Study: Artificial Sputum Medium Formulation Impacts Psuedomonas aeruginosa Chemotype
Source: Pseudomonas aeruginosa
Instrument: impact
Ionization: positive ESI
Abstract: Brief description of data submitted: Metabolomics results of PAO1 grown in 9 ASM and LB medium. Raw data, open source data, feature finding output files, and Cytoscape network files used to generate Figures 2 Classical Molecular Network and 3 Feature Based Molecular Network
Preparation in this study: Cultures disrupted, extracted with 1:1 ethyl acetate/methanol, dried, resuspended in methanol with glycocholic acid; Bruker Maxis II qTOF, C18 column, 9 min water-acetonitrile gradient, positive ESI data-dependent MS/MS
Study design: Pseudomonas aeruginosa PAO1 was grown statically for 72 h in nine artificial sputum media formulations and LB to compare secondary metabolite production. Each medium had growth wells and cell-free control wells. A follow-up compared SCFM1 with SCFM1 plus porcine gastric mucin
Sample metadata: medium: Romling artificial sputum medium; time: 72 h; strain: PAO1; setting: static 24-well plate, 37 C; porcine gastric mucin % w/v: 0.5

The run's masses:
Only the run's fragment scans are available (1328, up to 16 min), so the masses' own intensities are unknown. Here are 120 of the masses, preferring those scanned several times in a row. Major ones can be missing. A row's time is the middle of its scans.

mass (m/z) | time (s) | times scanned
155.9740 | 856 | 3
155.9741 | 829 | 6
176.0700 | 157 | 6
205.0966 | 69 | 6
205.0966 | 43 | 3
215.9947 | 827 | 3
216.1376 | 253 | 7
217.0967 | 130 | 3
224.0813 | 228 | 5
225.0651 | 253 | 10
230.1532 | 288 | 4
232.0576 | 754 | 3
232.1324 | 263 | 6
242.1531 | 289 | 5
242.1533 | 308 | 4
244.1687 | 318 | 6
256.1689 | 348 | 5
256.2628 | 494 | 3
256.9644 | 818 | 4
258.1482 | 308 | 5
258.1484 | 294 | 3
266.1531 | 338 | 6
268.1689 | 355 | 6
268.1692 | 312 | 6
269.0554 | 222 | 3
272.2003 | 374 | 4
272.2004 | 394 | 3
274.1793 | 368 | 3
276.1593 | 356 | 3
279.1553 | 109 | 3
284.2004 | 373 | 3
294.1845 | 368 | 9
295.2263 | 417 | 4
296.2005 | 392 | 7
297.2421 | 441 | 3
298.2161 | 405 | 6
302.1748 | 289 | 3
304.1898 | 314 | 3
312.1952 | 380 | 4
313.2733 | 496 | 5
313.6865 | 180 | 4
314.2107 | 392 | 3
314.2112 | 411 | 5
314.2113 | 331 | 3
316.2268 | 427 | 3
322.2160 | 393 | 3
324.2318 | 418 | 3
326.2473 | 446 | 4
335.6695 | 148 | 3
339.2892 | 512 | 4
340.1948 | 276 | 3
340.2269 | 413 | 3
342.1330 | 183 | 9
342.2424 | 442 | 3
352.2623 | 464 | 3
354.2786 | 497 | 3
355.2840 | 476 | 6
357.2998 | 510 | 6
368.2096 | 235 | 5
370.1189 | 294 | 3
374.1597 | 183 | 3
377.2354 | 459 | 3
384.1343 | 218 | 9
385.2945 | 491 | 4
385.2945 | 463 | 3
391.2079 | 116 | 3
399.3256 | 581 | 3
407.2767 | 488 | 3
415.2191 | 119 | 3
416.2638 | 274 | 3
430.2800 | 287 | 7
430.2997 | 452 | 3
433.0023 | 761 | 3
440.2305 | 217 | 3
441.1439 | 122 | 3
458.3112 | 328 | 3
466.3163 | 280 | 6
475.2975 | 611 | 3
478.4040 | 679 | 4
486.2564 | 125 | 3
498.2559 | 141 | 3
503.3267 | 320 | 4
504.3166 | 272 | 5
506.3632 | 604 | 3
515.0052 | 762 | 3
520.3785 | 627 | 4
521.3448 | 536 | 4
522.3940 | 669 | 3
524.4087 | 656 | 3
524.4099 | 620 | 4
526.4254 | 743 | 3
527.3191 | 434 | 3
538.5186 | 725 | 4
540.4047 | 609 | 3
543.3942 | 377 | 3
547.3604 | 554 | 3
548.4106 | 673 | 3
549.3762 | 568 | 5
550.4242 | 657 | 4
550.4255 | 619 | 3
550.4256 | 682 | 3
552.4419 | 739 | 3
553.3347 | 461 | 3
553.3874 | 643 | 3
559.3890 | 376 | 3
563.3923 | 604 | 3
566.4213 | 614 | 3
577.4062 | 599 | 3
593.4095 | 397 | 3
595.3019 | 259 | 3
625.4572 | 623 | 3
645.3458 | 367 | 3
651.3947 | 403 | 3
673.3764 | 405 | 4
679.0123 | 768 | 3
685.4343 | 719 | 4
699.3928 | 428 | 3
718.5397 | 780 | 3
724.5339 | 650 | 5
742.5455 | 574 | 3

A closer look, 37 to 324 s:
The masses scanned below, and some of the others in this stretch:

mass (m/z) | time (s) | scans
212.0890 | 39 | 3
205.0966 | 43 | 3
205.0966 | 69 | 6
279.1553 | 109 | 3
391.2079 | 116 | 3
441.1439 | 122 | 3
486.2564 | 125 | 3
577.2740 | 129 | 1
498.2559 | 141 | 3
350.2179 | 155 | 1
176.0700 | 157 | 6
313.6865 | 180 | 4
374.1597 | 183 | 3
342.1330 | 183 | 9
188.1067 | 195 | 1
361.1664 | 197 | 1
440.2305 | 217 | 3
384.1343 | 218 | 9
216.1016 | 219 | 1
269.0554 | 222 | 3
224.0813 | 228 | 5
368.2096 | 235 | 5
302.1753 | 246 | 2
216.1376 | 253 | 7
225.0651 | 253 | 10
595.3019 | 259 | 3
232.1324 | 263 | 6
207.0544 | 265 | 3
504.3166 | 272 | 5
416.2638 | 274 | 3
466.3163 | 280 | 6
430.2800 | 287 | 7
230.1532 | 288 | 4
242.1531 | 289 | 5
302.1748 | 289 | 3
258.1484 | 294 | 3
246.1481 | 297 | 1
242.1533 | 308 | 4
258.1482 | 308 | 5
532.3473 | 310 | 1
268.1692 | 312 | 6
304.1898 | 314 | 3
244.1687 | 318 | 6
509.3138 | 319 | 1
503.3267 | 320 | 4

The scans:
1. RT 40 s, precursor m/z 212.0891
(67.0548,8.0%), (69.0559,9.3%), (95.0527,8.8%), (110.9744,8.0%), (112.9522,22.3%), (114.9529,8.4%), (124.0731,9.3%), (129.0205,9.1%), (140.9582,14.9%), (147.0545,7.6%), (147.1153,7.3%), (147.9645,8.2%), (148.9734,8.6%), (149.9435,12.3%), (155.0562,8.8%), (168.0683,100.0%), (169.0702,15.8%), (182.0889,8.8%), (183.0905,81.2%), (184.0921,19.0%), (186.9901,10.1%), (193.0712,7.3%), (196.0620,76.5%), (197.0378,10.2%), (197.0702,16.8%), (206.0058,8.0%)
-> [M+H]+ of C13H10N2O, probably Pyocyanin, C[n+]1c2ccccc2nc2c([O-])cccc21. The selected precursor is its M+1 isotope peak.

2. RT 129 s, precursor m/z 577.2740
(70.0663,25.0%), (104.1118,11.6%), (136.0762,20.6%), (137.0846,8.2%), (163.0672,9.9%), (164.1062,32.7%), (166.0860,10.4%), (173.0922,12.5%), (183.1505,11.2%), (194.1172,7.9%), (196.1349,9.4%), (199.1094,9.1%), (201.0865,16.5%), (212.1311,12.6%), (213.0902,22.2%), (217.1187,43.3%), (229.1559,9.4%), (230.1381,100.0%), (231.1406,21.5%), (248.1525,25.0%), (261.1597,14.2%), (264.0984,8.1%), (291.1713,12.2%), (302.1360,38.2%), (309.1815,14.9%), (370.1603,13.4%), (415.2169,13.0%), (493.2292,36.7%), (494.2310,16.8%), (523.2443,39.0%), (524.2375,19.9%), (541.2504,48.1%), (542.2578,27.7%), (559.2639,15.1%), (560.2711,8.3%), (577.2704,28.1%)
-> Mass differences fit H2O to 559.2639, 3 H2O to 523.2443. By mass alone: 136.0762 C8H10NO+.

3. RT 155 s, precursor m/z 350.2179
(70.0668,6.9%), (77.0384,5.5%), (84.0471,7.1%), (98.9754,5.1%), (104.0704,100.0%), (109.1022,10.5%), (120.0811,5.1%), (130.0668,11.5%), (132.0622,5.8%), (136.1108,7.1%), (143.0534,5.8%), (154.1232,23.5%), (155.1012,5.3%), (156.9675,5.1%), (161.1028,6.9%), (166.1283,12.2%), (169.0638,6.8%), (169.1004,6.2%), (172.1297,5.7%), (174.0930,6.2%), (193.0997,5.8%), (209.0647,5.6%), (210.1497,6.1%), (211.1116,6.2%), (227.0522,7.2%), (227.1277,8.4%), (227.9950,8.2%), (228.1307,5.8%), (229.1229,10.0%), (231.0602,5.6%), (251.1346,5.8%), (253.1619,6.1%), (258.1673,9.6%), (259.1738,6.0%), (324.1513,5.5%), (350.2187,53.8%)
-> By mass alone: 169.1004 C13H13+, 154.1232 C9H16NO+, 120.0811 C8H10N+, 104.0704 C4H10NO2+, 77.0384 C6H5+.

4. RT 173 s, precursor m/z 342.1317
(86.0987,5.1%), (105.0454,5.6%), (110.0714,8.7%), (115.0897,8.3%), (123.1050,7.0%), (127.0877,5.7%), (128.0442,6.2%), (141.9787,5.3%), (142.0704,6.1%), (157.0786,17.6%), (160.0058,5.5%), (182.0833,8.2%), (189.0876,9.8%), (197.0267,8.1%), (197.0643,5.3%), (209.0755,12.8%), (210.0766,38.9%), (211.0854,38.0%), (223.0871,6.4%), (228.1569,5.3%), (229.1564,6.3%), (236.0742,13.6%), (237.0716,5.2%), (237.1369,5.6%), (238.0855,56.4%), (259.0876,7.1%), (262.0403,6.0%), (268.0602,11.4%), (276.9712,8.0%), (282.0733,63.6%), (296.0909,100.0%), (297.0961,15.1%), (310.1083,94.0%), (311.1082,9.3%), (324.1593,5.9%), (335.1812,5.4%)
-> Best ion formula, uncertain: C19H20NO5+.
Fragment ions:
210.0766 = C10H12NO4+
238.0855 = C15H12NO2+
268.0602 = C15H10NO4+ loss of C4H10O
296.0909 = C17H14NO4+ loss of C2H6O
310.1083 = C18H16NO4+ loss of CH4O

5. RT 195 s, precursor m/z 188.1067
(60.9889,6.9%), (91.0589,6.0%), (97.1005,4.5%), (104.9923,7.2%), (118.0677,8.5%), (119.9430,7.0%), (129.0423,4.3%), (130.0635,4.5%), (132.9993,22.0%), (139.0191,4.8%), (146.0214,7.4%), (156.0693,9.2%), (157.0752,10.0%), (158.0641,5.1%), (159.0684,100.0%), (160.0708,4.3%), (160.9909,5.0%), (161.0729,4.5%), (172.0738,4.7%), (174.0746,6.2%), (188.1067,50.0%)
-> C12H14NO+; most likely C12H13NO as [M+H]+. No structure assigned.
Fragment ions:
159.0684 = C10H9NO+•
188.1067 = C12H14NO+ precursor
Ranked candidates for C12H13NO [M+H]+:
29% 2-propylquinolin-4-ol, CCCc1cc(=O)c2ccccc2[nH]1
71% none of these

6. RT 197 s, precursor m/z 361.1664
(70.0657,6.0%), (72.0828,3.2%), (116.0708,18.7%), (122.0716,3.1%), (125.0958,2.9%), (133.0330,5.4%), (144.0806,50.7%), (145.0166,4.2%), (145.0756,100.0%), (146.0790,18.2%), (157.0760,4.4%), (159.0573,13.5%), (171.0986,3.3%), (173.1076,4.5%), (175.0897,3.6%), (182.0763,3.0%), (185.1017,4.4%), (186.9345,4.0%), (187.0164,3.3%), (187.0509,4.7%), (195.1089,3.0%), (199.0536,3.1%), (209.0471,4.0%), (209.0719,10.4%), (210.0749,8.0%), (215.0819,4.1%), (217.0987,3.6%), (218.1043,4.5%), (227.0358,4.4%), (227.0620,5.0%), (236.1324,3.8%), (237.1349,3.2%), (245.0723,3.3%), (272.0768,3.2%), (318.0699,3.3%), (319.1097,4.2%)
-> By mass alone: 145.0756 C9H9N2+, 144.0806 C10H10N+, 116.0708 C5H10NO2+, 70.0657 C4H8N+. Formula candidates: C20H26ClN2O2+, score 0.17.

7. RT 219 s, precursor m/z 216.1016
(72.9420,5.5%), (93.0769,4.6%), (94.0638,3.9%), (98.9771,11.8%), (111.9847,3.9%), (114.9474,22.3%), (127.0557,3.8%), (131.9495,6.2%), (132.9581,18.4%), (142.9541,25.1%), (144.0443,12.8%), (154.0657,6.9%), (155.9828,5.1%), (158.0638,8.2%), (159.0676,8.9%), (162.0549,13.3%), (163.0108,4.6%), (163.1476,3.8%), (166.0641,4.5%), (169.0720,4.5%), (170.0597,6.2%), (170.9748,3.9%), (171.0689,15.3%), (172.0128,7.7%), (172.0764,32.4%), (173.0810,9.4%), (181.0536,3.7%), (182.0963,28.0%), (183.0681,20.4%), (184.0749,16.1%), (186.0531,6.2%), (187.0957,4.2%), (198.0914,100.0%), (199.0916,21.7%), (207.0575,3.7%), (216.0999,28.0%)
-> C13H14NO2+; most likely C13H13NO2 as [M+H]+. No structure assigned.
Fragment ions:
144.0443 = C9H6NO+ loss of C4H8O
154.0657 = C11H8N+ loss of C2H6O2
162.0549 = C9H8NO2+ loss of C4H6
166.0641 = C12H8N+
170.0597 = C11H8NO+ loss of C2H6O
172.0764 = C11H10NO+ loss of C2H4O
183.0681 = C12H9NO+•
184.0749 = C12H10NO+ loss of CH4O
198.0914 = C13H12NO+ loss of H2O
216.0999 = C13H14NO2+ precursor

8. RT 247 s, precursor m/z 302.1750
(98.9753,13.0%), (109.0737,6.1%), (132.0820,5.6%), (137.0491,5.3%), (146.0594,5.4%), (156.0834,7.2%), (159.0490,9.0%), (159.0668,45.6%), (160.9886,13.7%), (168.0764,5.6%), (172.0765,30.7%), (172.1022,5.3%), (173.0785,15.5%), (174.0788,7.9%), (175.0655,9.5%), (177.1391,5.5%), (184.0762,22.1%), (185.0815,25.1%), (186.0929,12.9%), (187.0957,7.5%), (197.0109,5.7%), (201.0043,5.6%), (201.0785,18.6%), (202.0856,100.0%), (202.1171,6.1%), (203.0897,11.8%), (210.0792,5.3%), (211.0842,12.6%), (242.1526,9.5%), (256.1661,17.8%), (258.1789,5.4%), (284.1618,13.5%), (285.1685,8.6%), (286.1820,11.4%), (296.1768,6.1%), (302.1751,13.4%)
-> The ion is C18H24NO3+.
Fragment ions:
146.0594 = C9H8NO+
159.0668 = C10H9NO+•
172.0765 = C11H10NO+
184.0762 = C12H10NO+
201.0785 = C12H11NO2+•
202.0856 = C12H12NO2+
242.1526 = C16H20NO+ loss of C2H4O2
302.1751 = C18H24NO3+ precursor

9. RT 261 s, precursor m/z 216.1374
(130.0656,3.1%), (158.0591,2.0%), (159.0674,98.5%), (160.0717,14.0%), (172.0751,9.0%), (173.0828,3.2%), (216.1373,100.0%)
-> Putatively Pseudane V (C14H17NO, [M+H]+): CCCCCc1cc(=O)c2ccccc2[nH]1. Belongs to Organoheterocyclic compounds / Quinolines and derivatives.
Fragment ions:
130.0656 = C9H8N+ loss of C5H10O
158.0591 = C10H8NO+ (piece *Cc1cc(=O)c2ccccc2[nH]1)
159.0674 = C10H9NO+•
172.0751 = C11H10NO+ loss of C3H8
216.1373 = C14H18NO+ precursor

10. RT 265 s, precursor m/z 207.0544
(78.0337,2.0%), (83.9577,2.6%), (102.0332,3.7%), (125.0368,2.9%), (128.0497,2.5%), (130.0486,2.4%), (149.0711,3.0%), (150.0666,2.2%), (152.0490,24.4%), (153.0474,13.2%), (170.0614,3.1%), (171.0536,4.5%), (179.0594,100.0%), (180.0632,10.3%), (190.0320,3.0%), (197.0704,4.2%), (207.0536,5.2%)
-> The ion is C13H7N2O+.
Fragment ions:
152.0490 = C11H6N+ loss of C2HNO
179.0594 = C12H7N2+ loss of CO
207.0536 = C13H7N2O+ precursor

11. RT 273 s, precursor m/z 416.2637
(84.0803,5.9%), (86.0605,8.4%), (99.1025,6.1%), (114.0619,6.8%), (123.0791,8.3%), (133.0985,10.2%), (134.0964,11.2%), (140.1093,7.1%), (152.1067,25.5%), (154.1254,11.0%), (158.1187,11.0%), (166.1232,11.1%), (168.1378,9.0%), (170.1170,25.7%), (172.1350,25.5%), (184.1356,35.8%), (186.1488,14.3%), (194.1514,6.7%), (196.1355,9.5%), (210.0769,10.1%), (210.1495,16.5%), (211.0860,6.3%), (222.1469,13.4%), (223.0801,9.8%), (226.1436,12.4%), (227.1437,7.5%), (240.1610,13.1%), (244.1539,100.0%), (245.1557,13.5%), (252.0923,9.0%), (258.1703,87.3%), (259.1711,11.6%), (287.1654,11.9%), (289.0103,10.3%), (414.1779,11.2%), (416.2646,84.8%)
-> By mass alone: 166.1232 C10H16NO+, 134.0964 C9H12N+, 86.0605 C4H8NO+, 84.0803 C5H10N+.

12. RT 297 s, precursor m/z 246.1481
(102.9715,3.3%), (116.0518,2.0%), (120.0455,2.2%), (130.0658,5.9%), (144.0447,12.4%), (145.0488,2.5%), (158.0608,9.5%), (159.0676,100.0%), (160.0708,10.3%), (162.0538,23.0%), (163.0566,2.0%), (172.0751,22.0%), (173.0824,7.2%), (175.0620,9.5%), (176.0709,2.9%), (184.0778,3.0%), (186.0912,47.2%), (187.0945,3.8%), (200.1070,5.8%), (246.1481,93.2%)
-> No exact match. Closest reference: HHQ, CCCCCCCc1cc(=O)c2ccccc2[nH]1 ([M+H]+ 244.1696), shifted by +1.9793 (+O -CH2). Ion C15H20NO2+, neutral C15H19NO2. The formula is firmer than the structure.
Fragment ions:
130.0658 = C9H8N+
158.0608 = C10H8NO+ loss of C5H12O
159.0676 = C10H9NO+•
162.0538 = C9H8NO2+ loss of C6H12
172.0751 = C11H10NO+ loss of C4H10O
186.0912 = C12H12NO+ loss of C3H8O
246.1481 = C15H20NO2+ precursor

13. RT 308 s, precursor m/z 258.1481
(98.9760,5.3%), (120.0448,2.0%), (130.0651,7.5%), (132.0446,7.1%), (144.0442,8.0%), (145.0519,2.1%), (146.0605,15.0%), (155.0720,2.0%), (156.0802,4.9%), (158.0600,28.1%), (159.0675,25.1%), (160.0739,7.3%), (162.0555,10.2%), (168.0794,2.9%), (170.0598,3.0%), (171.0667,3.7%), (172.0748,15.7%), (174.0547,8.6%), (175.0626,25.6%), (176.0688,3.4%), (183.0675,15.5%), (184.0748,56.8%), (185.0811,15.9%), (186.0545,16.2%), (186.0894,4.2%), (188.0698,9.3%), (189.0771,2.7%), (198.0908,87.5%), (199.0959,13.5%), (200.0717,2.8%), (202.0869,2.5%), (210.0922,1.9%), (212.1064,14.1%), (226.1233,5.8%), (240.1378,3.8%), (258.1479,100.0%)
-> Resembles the [M+H]+ spectrum of a known compound (CCCCCC=CCc1c(C)c(O)c2ccccc2[n+]1[O-], m/z 286.1802); the precursor differs by -C2H4. That gives C16H19NO2 ([M+H]+). The link is tentative.
Fragment ions:
120.0448 = C7H6NO+
130.0651 = C9H8N+
132.0446 = C8H6NO+
144.0442 = C9H6NO+
146.0605 = C9H8NO+
156.0802 = C11H10N+
158.0600 = C10H8NO+
159.0675 = C10H9NO+•
162.0555 = C9H8NO2+ loss of C7H12
170.0598 = C11H8NO+ loss of C5H12O
172.0748 = C11H10NO+ loss of C5H10O
174.0547 = C10H8NO2+ loss of C6H12
175.0626 = C10H9NO2+•
183.0675 = C12H9NO+•
184.0748 = C12H10NO+ loss of C4H10O
186.0545 = C11H8NO2+ loss of C5H12
188.0698 = C11H10NO2+ loss of C5H10
198.0908 = C13H12NO+ loss of C3H8O
202.0869 = C12H12NO2+ loss of C4H8
210.0922 = C14H12NO+
212.1064 = C14H14NO+ loss of C2H6O
226.1233 = C15H16NO+ loss of CH4O
240.1378 = C16H18NO+ loss of H2O
258.1479 = C16H20NO2+ precursor

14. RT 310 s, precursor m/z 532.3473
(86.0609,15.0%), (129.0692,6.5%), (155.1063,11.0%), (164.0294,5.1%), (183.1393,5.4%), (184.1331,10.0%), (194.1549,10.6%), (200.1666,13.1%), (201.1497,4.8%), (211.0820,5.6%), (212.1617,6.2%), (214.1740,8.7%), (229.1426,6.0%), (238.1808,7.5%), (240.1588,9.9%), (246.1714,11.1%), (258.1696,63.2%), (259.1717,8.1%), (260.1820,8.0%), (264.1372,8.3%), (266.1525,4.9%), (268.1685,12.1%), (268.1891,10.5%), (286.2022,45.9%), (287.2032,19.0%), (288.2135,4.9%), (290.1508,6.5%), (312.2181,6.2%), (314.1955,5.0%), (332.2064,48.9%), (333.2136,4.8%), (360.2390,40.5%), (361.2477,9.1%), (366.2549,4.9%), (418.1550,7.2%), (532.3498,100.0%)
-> Best ion formula, uncertain: C27H50NO9+.
Fragment ions:
86.0609 = C4H8NO+
129.0692 = C10H9+
155.1063 = C9H15O2+
184.1331 = C10H18NO2+
211.0820 = C7H15O7+
229.1426 = C12H21O4+
238.1808 = C14H24NO2+
240.1588 = C13H22NO3+
258.1696 = C13H24NO4+
264.1372 = C18H18NO+
266.1525 = C18H20NO+
268.1685 = C18H22NO+
268.1891 = C15H26NO3+
286.2022 = C15H28NO4+
290.1508 = C17H22O4+•
312.2181 = C17H30NO4+
314.1955 = C16H28NO5+
332.2064 = C16H30NO6+
360.2390 = C18H34NO6+
532.3498 = C27H50NO9+ precursor
Ranked candidates for C27H49NO9 [M+H]+:
15% CC(C)COC1CCCC(N(C(=O)OC(C)(C)C)C(=O)OC(C)(C)C)C(=O)OC(C)C1OCCC(C)O
7% CCCCOC1CCOCC(N(C(=O)OC(C)(C)C)C(=O)OC(C)(C)C)C(=O)OC(C)C1OCC(C)C
5% CCC(C)(C)OC1COCC(N(C(=O)OC(C)(C)C)C(=O)OC(C)(C)C)C(=O)OC(C)C1OCC(C)C
73% none of these

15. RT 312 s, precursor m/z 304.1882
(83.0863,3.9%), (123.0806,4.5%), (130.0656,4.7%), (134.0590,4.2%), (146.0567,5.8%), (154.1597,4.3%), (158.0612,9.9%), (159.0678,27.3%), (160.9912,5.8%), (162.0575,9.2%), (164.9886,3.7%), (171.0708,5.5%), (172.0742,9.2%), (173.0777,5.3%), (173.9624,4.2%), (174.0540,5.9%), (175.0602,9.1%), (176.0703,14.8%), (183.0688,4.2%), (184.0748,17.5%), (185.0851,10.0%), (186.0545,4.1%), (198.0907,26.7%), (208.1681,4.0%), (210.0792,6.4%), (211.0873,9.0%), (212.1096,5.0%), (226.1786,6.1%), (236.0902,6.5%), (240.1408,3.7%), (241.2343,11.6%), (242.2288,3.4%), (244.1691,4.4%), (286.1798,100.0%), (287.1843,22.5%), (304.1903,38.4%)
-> Best ion formula, uncertain: C18H26NO3+. A better scan would help confirm this.
Fragment ions:
123.0806 = C8H11O+
130.0656 = C9H8N+
134.0590 = C8H8NO+
154.1597 = C10H20N+
159.0678 = C10H9NO+•
174.0540 = C10H8NO2+
176.0703 = C10H10NO2+
244.1691 = C16H22NO+ loss of C2H4O2
286.1798 = C18H24NO2+ loss of H2O
304.1903 = C18H26NO3+ precursor

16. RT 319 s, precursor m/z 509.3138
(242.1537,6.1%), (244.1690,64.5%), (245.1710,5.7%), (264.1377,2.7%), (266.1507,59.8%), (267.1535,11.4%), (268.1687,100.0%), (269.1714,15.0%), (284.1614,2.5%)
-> Best ion formula, uncertain: C32H42N2NaO2+.
Fragment ions:
242.1537 = C16H20NO+
244.1690 = C16H22NO+
266.1507 = C16H21NNaO+
268.1687 = C18H22NO+

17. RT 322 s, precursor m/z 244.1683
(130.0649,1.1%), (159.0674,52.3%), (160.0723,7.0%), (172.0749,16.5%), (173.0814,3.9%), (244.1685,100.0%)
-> HHQ, CCCCCCCc1cc(=O)c2ccccc2[nH]1; C16H21NO, [M+H]+. No standard was run. Likely class: Quinolines and derivatives.
Fragment ions:
159.0674 = C10H9NO+•
172.0749 = C11H10NO+ (piece *CCc1cc(=O)c2ccccc2[nH]1)
244.1685 = C16H22NO+ precursor
Ranked candidates for C16H21NO [M+H]+:
100% HHQ, CCCCCCCc1cc(=O)c2ccccc2[nH]1
0% none of these

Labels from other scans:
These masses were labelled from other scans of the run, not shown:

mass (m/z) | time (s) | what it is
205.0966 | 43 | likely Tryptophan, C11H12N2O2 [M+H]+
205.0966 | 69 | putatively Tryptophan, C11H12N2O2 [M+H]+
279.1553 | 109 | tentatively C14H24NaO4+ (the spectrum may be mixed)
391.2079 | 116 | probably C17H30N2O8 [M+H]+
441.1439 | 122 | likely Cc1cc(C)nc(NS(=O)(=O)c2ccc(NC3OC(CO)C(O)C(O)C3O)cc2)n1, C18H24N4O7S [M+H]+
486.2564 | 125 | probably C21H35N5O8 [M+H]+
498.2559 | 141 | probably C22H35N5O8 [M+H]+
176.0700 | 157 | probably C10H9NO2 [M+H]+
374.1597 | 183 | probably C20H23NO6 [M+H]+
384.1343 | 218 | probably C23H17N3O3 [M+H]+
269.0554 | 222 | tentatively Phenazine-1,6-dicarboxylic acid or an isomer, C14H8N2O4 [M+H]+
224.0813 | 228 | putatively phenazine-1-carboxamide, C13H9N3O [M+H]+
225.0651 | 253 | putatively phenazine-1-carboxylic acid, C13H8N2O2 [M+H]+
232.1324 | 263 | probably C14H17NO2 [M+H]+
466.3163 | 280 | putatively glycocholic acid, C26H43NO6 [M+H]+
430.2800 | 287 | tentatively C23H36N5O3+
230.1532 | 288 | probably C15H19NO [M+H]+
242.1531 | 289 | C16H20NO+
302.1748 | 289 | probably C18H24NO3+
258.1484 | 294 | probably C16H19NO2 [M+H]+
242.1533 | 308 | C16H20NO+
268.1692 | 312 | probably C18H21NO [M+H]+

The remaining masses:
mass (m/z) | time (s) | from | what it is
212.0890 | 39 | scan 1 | perhaps an isotope peak of C13H11N2O+
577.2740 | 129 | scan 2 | unknown
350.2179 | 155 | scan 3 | unknown
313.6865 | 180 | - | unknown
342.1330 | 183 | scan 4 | tentatively C19H20NO5+
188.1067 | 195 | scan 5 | probably C12H13NO [M+H]+
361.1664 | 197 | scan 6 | unknown
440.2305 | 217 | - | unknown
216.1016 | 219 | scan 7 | probably C13H13NO2 [M+H]+
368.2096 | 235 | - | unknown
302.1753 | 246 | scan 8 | C18H24NO3+
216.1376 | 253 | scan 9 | putatively Pseudane V, C14H17NO [M+H]+
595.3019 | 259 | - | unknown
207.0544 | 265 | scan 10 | C13H7N2O+
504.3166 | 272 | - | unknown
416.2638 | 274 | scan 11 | unknown
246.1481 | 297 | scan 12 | probably C15H19NO2 [M+H]+
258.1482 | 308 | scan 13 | probably C16H19NO2 [M+H]+
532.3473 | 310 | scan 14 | tentatively C27H50NO9+
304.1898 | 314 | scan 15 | tentatively C18H26NO3+
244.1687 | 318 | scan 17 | HHQ, C16H21NO [M+H]+
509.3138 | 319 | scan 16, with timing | probably [2M+Na]+ of the molecule that gives 244.1687 (HHQ)
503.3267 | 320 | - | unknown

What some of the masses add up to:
- At 318 s, 2 masses probably come from one molecule, HHQ (C16H21NO): 244.1687 [M+H]+ and 509.3138 [2M+Na]+.